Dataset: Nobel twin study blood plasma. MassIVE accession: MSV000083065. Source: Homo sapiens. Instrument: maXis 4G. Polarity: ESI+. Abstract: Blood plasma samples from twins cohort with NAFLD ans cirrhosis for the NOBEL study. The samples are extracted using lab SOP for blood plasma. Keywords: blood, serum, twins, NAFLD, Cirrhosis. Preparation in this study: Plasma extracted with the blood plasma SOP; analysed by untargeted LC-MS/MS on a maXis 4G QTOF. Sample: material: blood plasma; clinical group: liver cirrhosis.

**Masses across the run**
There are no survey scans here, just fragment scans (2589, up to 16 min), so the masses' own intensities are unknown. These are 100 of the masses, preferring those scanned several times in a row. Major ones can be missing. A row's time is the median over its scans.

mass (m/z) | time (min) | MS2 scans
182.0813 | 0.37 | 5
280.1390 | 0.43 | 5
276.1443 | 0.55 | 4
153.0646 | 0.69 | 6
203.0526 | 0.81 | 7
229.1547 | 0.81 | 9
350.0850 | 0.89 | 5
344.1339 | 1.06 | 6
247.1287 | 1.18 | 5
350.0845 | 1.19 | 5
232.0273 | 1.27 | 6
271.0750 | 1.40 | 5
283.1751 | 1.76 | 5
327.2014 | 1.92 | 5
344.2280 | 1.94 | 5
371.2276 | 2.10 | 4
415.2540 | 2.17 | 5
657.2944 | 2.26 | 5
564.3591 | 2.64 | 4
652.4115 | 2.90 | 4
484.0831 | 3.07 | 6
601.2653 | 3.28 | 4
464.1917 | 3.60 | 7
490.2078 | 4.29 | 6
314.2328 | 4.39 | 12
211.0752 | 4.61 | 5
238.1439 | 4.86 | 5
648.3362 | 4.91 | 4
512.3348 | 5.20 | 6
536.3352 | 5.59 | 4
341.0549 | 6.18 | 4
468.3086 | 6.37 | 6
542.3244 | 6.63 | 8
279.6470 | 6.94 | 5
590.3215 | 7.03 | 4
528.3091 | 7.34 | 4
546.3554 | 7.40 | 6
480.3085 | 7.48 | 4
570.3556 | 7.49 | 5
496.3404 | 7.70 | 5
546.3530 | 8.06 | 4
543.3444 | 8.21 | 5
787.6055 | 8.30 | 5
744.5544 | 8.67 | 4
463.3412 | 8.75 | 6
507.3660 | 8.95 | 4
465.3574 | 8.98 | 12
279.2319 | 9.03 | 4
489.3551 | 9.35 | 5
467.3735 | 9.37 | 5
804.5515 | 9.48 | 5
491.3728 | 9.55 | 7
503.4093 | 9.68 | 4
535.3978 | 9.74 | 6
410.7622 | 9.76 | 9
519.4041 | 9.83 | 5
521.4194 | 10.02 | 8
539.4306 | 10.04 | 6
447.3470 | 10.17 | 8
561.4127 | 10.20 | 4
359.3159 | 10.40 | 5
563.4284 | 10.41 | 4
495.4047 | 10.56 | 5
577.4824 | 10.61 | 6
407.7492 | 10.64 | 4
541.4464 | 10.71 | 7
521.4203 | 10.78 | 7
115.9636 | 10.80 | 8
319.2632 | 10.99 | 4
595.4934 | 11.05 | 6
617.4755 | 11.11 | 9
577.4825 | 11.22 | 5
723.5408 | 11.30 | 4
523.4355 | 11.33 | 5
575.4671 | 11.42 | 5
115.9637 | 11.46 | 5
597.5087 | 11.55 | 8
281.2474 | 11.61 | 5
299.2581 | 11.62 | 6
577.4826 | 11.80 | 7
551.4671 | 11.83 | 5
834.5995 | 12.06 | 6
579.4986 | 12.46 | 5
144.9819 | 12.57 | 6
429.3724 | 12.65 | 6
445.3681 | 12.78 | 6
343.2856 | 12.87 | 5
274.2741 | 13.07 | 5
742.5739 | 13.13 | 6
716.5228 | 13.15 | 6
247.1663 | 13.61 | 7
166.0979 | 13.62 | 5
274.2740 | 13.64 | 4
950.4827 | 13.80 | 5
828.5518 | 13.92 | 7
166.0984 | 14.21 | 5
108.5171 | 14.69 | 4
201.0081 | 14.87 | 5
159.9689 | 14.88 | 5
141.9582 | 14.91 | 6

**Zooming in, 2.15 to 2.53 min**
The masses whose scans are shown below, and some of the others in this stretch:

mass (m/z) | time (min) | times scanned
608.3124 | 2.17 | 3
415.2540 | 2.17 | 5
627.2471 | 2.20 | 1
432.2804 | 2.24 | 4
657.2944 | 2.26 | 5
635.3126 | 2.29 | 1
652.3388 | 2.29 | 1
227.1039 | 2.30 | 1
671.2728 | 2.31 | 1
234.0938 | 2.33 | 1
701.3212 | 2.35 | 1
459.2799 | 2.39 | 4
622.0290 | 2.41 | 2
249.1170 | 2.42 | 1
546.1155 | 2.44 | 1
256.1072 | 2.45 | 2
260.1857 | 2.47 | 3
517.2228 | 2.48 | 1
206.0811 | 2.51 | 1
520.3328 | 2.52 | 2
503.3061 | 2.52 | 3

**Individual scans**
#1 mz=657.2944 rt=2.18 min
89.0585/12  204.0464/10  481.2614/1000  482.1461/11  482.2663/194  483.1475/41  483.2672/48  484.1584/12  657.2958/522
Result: Ion C26H50NaO17+, likely [M+Na]+ of C26H50O17; structure open. (p = 0.83).
Possible structures for C26H50O17 [M+Na]+ (probability): O=C(O)C1OC(OCCOCCOCCOCCOCCOCCOCCOCCOCCOCCO)C(O)C(O)C1O (in silico) (0.15); none of these (0.85)
Fragment ions: m/z 657.2958 precursor; m/z 481.2614 C20H42NaO11+ (C6H8O6 lost)

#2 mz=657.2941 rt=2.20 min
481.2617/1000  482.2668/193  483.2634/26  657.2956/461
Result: Ion C26H50NaO17+, likely [M+Na]+ of C26H50O17; structure open. (p = 0.83).
Possible structures for C26H50O17 [M+Na]+ (probability): O=C(O)C1OC(OCCOCCOCCOCCOCCOCCOCCOCCOCCOCCO)C(O)C(O)C1O (in silico) (0.15); none of these (0.85)
Fragment ions: m/z 657.2956 precursor; m/z 481.2617 C20H42NaO11+ (C6H8O6 lost)

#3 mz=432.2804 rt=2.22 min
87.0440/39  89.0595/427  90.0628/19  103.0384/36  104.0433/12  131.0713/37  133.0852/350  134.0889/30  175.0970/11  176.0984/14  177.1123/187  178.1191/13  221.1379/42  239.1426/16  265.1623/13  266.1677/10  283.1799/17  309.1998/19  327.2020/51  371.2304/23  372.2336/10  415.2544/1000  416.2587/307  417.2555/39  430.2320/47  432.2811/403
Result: Composition C18H42NO10+; not identified further.

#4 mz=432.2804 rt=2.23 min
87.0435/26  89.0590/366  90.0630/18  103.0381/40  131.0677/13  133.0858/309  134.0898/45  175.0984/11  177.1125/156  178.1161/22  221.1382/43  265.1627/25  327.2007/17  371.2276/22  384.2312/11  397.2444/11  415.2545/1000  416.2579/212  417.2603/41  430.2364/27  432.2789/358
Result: Composition C18H42NO10+; not identified further.

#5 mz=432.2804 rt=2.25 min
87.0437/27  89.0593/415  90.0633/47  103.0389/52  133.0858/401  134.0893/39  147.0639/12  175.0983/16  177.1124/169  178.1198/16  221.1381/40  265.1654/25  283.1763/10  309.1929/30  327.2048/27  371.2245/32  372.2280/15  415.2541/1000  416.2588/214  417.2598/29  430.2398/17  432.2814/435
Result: [M+NH4]+ of C18H38O10; probably Nonaethylene glycol, OCCOCCOCCOCCOCCOCCOCCOCCOCCO or a near isomer. (p = 0.84).
Possible structures for C18H38O10 [M+NH4]+ (probability): Nonaethylene glycol, OCCOCCOCCOCCOCCOCCOCCOCCOCCO (0.44); none of these (0.56)
Fragment ions: m/z 432.2814 precursor; m/z 415.2541 C18H39O10+ (NH3 lost); m/z 221.1381 C10H21O5+; m/z 177.1124 C8H17O4+; m/z 133.0858 C6H13O3+; m/z 103.0389 C4H7O3+; m/z 89.0593 C4H9O2+

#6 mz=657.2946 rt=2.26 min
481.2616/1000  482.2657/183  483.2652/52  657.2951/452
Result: Ion C26H50NaO17+, likely [M+Na]+ of C26H50O17; structure open. (p = 0.83).
Possible structures for C26H50O17 [M+Na]+ (probability): O=C(O)C1OC(OCCOCCOCCOCCOCCOCCOCCOCCOCCOCCO)C(O)C(O)C1O (in silico) (0.15); none of these (0.85)
Fragment ions: m/z 657.2951 precursor; m/z 481.2616 C20H42NaO11+ (C6H8O6 lost)

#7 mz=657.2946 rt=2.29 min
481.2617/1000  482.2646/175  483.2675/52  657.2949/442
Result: Ion C26H50NaO17+, likely [M+Na]+ of C26H50O17; structure open. (p = 0.83).
Possible structures for C26H50O17 [M+Na]+ (probability): O=C(O)C1OC(OCCOCCOCCOCCOCCOCCOCCOCCOCCOCCO)C(O)C(O)C1O (in silico) (0.15); none of these (0.85)
Fragment ions: m/z 657.2949 precursor; m/z 481.2617 C20H42NaO11+ (C6H8O6 lost)

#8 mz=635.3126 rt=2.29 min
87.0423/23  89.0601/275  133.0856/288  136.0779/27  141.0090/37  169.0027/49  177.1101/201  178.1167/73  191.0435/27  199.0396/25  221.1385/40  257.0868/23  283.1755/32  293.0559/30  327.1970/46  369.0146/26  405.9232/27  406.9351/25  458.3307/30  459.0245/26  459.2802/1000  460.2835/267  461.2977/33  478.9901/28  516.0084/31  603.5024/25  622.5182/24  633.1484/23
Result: Elutes with scan 1, and together they fit one molecule, C26H50O17, as [M+Na]+ there and [M+H]+ here. So this ion is probably C26H51O17+.
Fragment ions: m/z 459.2802 C20H43O11+ (C6H8O6 lost); m/z 221.1385 C10H21O5+; m/z 133.0856 C6H13O3+; m/z 89.0601 C4H9O2+

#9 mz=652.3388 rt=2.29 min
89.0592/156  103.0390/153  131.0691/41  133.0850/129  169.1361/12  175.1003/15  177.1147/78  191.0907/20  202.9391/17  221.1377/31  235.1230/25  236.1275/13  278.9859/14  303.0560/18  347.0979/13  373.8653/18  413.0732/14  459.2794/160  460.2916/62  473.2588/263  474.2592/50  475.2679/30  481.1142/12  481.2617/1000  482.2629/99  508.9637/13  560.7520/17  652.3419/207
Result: Appears at about the same time as scan 1, and the two masses fit one molecule, C26H50O17, as [M+Na]+ there and [M+NH4]+ here. So this ion is probably C26H54NO17+.

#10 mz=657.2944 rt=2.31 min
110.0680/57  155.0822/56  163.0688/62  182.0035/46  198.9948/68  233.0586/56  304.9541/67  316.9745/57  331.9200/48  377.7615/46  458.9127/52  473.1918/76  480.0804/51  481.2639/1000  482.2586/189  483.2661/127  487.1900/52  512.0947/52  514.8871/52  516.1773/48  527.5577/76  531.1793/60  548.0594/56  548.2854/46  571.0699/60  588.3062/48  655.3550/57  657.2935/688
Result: Ion C26H50NaO17+, likely [M+Na]+ of C26H50O17; structure open. This scan alone may not settle the call. (p = 0.78).
Possible structures for C26H50O17 [M+Na]+ (probability): O=C(O)C1OC(OCCOCCOCCOCCOCCOCCOCCOCCOCCOCCO)C(O)C(O)C1O (in silico) (0.11); none of these (0.89)
Fragment ions: m/z 657.2935 precursor; m/z 481.2639 C22H41O11+ (C4H9NaO6 lost); m/z 233.0586 C16H9O2+

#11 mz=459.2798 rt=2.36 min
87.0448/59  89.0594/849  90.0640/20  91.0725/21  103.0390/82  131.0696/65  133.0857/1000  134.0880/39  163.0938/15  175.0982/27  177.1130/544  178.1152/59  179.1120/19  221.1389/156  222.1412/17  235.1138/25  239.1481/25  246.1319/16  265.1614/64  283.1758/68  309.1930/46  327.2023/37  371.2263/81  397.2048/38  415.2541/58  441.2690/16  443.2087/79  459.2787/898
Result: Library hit: decaethylene glycol; C20H42O11; [M+H]+; O(CCOCCOCCO)CCOCCOCCOCCOCCOCCOCCO.
Fragment ions: m/z 459.2787 precursor; m/z 441.2690 C20H41O10+ (H2O lost); m/z 415.2541 C18H39O10+ (C2H4O lost); m/z 371.2263 C16H35O9+ (C4H8O2 lost); m/z 239.1481 C10H23O6+; m/z 133.0857 C6H13O3+; m/z 131.0696 C6H11O3+; m/z 89.0594 C4H9O2+; m/z 87.0448 C4H7O2+

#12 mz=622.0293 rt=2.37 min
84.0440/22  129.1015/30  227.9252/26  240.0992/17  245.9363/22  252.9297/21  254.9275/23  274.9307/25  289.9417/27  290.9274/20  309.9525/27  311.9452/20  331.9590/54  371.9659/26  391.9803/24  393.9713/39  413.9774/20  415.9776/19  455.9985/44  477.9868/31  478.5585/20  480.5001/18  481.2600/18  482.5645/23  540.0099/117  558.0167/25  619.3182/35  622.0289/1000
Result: Low-mass fragments fit 129.1015 C6H13N2O+, 84.0440 C4H6NO+. Commonly read as 84.0440 (glutamate or glutamine fragment), though other structures fit.

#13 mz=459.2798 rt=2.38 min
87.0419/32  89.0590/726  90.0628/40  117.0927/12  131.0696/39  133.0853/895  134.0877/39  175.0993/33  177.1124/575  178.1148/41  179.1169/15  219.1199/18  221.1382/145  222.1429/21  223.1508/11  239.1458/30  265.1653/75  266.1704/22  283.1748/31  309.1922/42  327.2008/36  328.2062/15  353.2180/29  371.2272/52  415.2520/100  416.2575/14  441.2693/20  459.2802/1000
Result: Neutral formula C20H42O11 ([M+H]+); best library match decaethylene glycol, SMILES OCCOCCOCCOCCOCCOCCOCCOCCOCCOCCO.
Fragment ions: m/z 459.2802 precursor; m/z 441.2693 C20H41O10+ (H2O lost); m/z 415.2520 C18H39O10+ (C2H4O lost); m/z 371.2272 C16H35O9+ (C4H8O2 lost); m/z 327.2008 C14H31O8+ (C6H12O3 lost); m/z 283.1748 C12H27O7+ (C8H16O4 lost); m/z 221.1382 C10H21O5+; m/z 177.1124 C8H17O4+; m/z 133.0853 C6H13O3+; m/z 131.0696 C6H11O3+; m/z 89.0590 C4H9O2+

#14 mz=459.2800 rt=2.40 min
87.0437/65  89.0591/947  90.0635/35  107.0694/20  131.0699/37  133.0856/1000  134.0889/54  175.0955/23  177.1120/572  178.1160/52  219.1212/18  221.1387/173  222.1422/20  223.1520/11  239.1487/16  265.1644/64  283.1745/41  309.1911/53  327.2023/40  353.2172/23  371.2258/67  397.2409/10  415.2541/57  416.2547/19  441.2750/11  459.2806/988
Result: decaethylene glycol, C20H42O11, [M+H]+, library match (level 2). SMILES O(CCO)CCOCCOCCOCCOCCOCCOCCOCCOCCO.
Fragment ions: m/z 459.2806 precursor; m/z 415.2541 C18H39O10+ (C2H4O lost); m/z 397.2409 C18H37O9+ (C2H6O2 lost); m/z 371.2258 C16H35O9+ (C4H8O2 lost); m/z 353.2172 C16H33O8+ (C4H10O3 lost); m/z 283.1745 C12H27O7+ (C8H16O4 lost); m/z 265.1644 C12H25O6+ (C8H18O5 lost); m/z 239.1487 C10H23O6+; m/z 221.1387 C10H21O5+; m/z 219.1212 C10H19O5+; m/z 177.1120 C8H17O4+; m/z 175.0955 C8H15O4+; m/z 133.0856 C6H13O3+; m/z 131.0699 C6H11O3+; m/z 107.0694 C4H11O3+; m/z 89.0591 C4H9O2+; m/z 87.0437 C4H7O2+

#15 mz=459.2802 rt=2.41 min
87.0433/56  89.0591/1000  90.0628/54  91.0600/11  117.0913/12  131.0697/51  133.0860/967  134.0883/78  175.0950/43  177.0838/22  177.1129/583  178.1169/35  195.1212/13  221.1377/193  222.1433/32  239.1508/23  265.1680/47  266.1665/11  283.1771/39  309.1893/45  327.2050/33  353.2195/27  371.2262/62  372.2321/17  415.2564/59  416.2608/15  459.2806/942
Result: Neutral formula C20H42O11 ([M+H]+); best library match decaethylene glycol, SMILES OCCOCCOCCOCCOCCOCCOCCOCCOCCOCCO.
Fragment ions: m/z 459.2806 precursor; m/z 371.2262 C16H35O9+ (C4H8O2 lost); m/z 309.1893 C14H29O7+ (C6H14O4 lost); m/z 221.1377 C10H21O5+; m/z 133.0860 C6H13O3+; m/z 131.0697 C6H11O3+; m/z 117.0913 C6H13O2+; m/z 89.0591 C4H9O2+; m/z 87.0433 C4H7O2+

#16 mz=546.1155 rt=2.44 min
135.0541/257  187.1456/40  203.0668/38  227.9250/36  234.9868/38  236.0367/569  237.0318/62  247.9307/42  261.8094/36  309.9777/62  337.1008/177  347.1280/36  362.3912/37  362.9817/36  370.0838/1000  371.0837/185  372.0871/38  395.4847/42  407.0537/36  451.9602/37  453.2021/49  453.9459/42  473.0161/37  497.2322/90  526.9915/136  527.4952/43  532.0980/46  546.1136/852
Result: Ion C22H23F3N3O8S+, likely [M+H]+ of C22H22F3N3O8S; structure open. (p = 0.91).
Possible structures for C22H22F3N3O8S [M+H]+ (probability): Cc1c(OCC(F)(F)F)ccnc1CSc1nc2ccc(OC3OC(C(=O)O)C(O)C(O)C3O)cc2[nH]1 (0.45); Cc1c(OCC(F)(F)F)ccnc1CSc1nc2c(OC3OC(C(=O)O)C(O)C(O)C3O)cccc2[nH]1 (in silico) (0.04); Cc1c(OCC(F)(F)F)ccnc1CSc1nc2c(O)cccc2n1C1OC(C(=O)O)C(O)C(O)C1O (in silico) (0.03); none of these (0.48)
Fragment ions: m/z 546.1136 precursor; m/z 532.0980 C21H21F3N3O8S+ (CH2 lost); m/z 247.9307 C3F2NO8S+; m/z 135.0541 C7H7N2O+

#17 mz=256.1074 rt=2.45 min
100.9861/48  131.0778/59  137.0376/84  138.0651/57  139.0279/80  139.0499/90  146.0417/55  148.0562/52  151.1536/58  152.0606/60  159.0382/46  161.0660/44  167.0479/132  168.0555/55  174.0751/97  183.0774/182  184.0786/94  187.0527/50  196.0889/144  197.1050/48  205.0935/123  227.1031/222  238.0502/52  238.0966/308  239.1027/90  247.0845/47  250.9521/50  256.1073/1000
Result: Neutral losses: H2O to 238.0966. Low-mass fragments fit 168.0555 C10H6N3+.

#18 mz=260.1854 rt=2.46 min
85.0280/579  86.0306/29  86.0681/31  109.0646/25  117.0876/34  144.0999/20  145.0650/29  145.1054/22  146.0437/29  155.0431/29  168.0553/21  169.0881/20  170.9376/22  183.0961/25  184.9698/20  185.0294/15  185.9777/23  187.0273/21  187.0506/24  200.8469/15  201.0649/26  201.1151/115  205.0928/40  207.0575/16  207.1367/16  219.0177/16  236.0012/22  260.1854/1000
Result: Composition C13H26NO4+; not identified further. (p = 1.00).
Fragment ions: m/z 260.1854 precursor; m/z 146.0437 C5H8NO4+ (C8H18 lost); m/z 109.0646 C7H9O+; m/z 85.0280 C4H5O2+ (C9H21NO2 lost)

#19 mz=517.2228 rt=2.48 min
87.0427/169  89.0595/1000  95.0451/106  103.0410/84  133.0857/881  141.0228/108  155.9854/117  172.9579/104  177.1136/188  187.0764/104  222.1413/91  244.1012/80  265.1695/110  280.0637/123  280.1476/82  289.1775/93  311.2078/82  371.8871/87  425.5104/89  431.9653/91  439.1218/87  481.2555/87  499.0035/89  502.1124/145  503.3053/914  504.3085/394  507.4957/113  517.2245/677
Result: Low-mass fragments fit 133.0857 C6H13O3+, 89.0595 C4H9O2+. Commonly read as 133.0857 (polyethylene glycol unit), 89.0595 (polyethylene glycol unit), though other structures fit.

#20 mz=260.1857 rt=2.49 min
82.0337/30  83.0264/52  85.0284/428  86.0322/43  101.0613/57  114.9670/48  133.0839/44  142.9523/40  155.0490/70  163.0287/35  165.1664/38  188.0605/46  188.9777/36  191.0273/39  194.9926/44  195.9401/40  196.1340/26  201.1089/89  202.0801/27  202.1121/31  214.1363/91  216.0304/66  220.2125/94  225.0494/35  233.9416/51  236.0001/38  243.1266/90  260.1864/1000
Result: Composition C13H26NO4+; not identified further.

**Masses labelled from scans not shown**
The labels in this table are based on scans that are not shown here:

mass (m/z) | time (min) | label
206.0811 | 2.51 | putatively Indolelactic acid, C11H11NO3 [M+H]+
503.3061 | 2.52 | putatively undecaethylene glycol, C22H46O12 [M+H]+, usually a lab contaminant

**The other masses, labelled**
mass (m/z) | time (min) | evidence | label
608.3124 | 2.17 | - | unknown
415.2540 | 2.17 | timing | probably [M+H]+ of the molecule that gives 432.2804 (likely Nonaethylene glycol or an isomer), usually a lab contaminant
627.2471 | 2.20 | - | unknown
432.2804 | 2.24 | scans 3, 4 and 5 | likely Nonaethylene glycol or an isomer, C18H38O10 [M+NH4]+, usually a lab contaminant
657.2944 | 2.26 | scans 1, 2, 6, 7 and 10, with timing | probably [M+Na]+ of the molecule that gives 635.3126 (C26H50O17)
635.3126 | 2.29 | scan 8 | probably C26H50O17 [M+H]+
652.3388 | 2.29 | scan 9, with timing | probably [M+NH4]+ of the molecule that gives 635.3126 (C26H50O17)
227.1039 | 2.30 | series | probably an ethoxylated polymer, one of a series 44.026 Da apart in neutral mass
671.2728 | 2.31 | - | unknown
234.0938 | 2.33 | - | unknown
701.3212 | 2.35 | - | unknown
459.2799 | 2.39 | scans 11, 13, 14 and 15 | putatively decaethylene glycol, C20H42O11 [M+H]+, usually a lab contaminant
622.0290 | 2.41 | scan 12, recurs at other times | unknown (perhaps background, or a peak's tail)
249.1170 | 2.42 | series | probably an ethoxylated polymer, one of a series 44.026 Da apart in neutral mass
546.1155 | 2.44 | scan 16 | probably C22H22F3N3O8S [M+H]+
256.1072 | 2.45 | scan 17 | unknown
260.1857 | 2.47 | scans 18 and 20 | C13H26NO4+
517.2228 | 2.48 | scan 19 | unknown
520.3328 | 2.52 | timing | probably [M+NH4]+ of the molecule that gives 503.3061 (putatively undecaethylene glycol), usually a lab contaminant

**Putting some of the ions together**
- At 2.24 min, 2 masses probably come from one molecule, likely Nonaethylene glycol or an isomer (C18H38O10), usually a lab contaminant: 432.2804 [M+NH4]+ and 415.2540 [M+H]+.
- At 2.29 min, 3 masses probably come from one molecule, C26H50O17: 635.3126 [M+H]+, 657.2944 [M+Na]+ and 652.3388 [M+NH4]+.
- At 2.52 min, 2 masses probably come from one molecule, putatively undecaethylene glycol (C22H46O12), usually a lab contaminant: 503.3061 [M+H]+ and 520.3328 [M+NH4]+.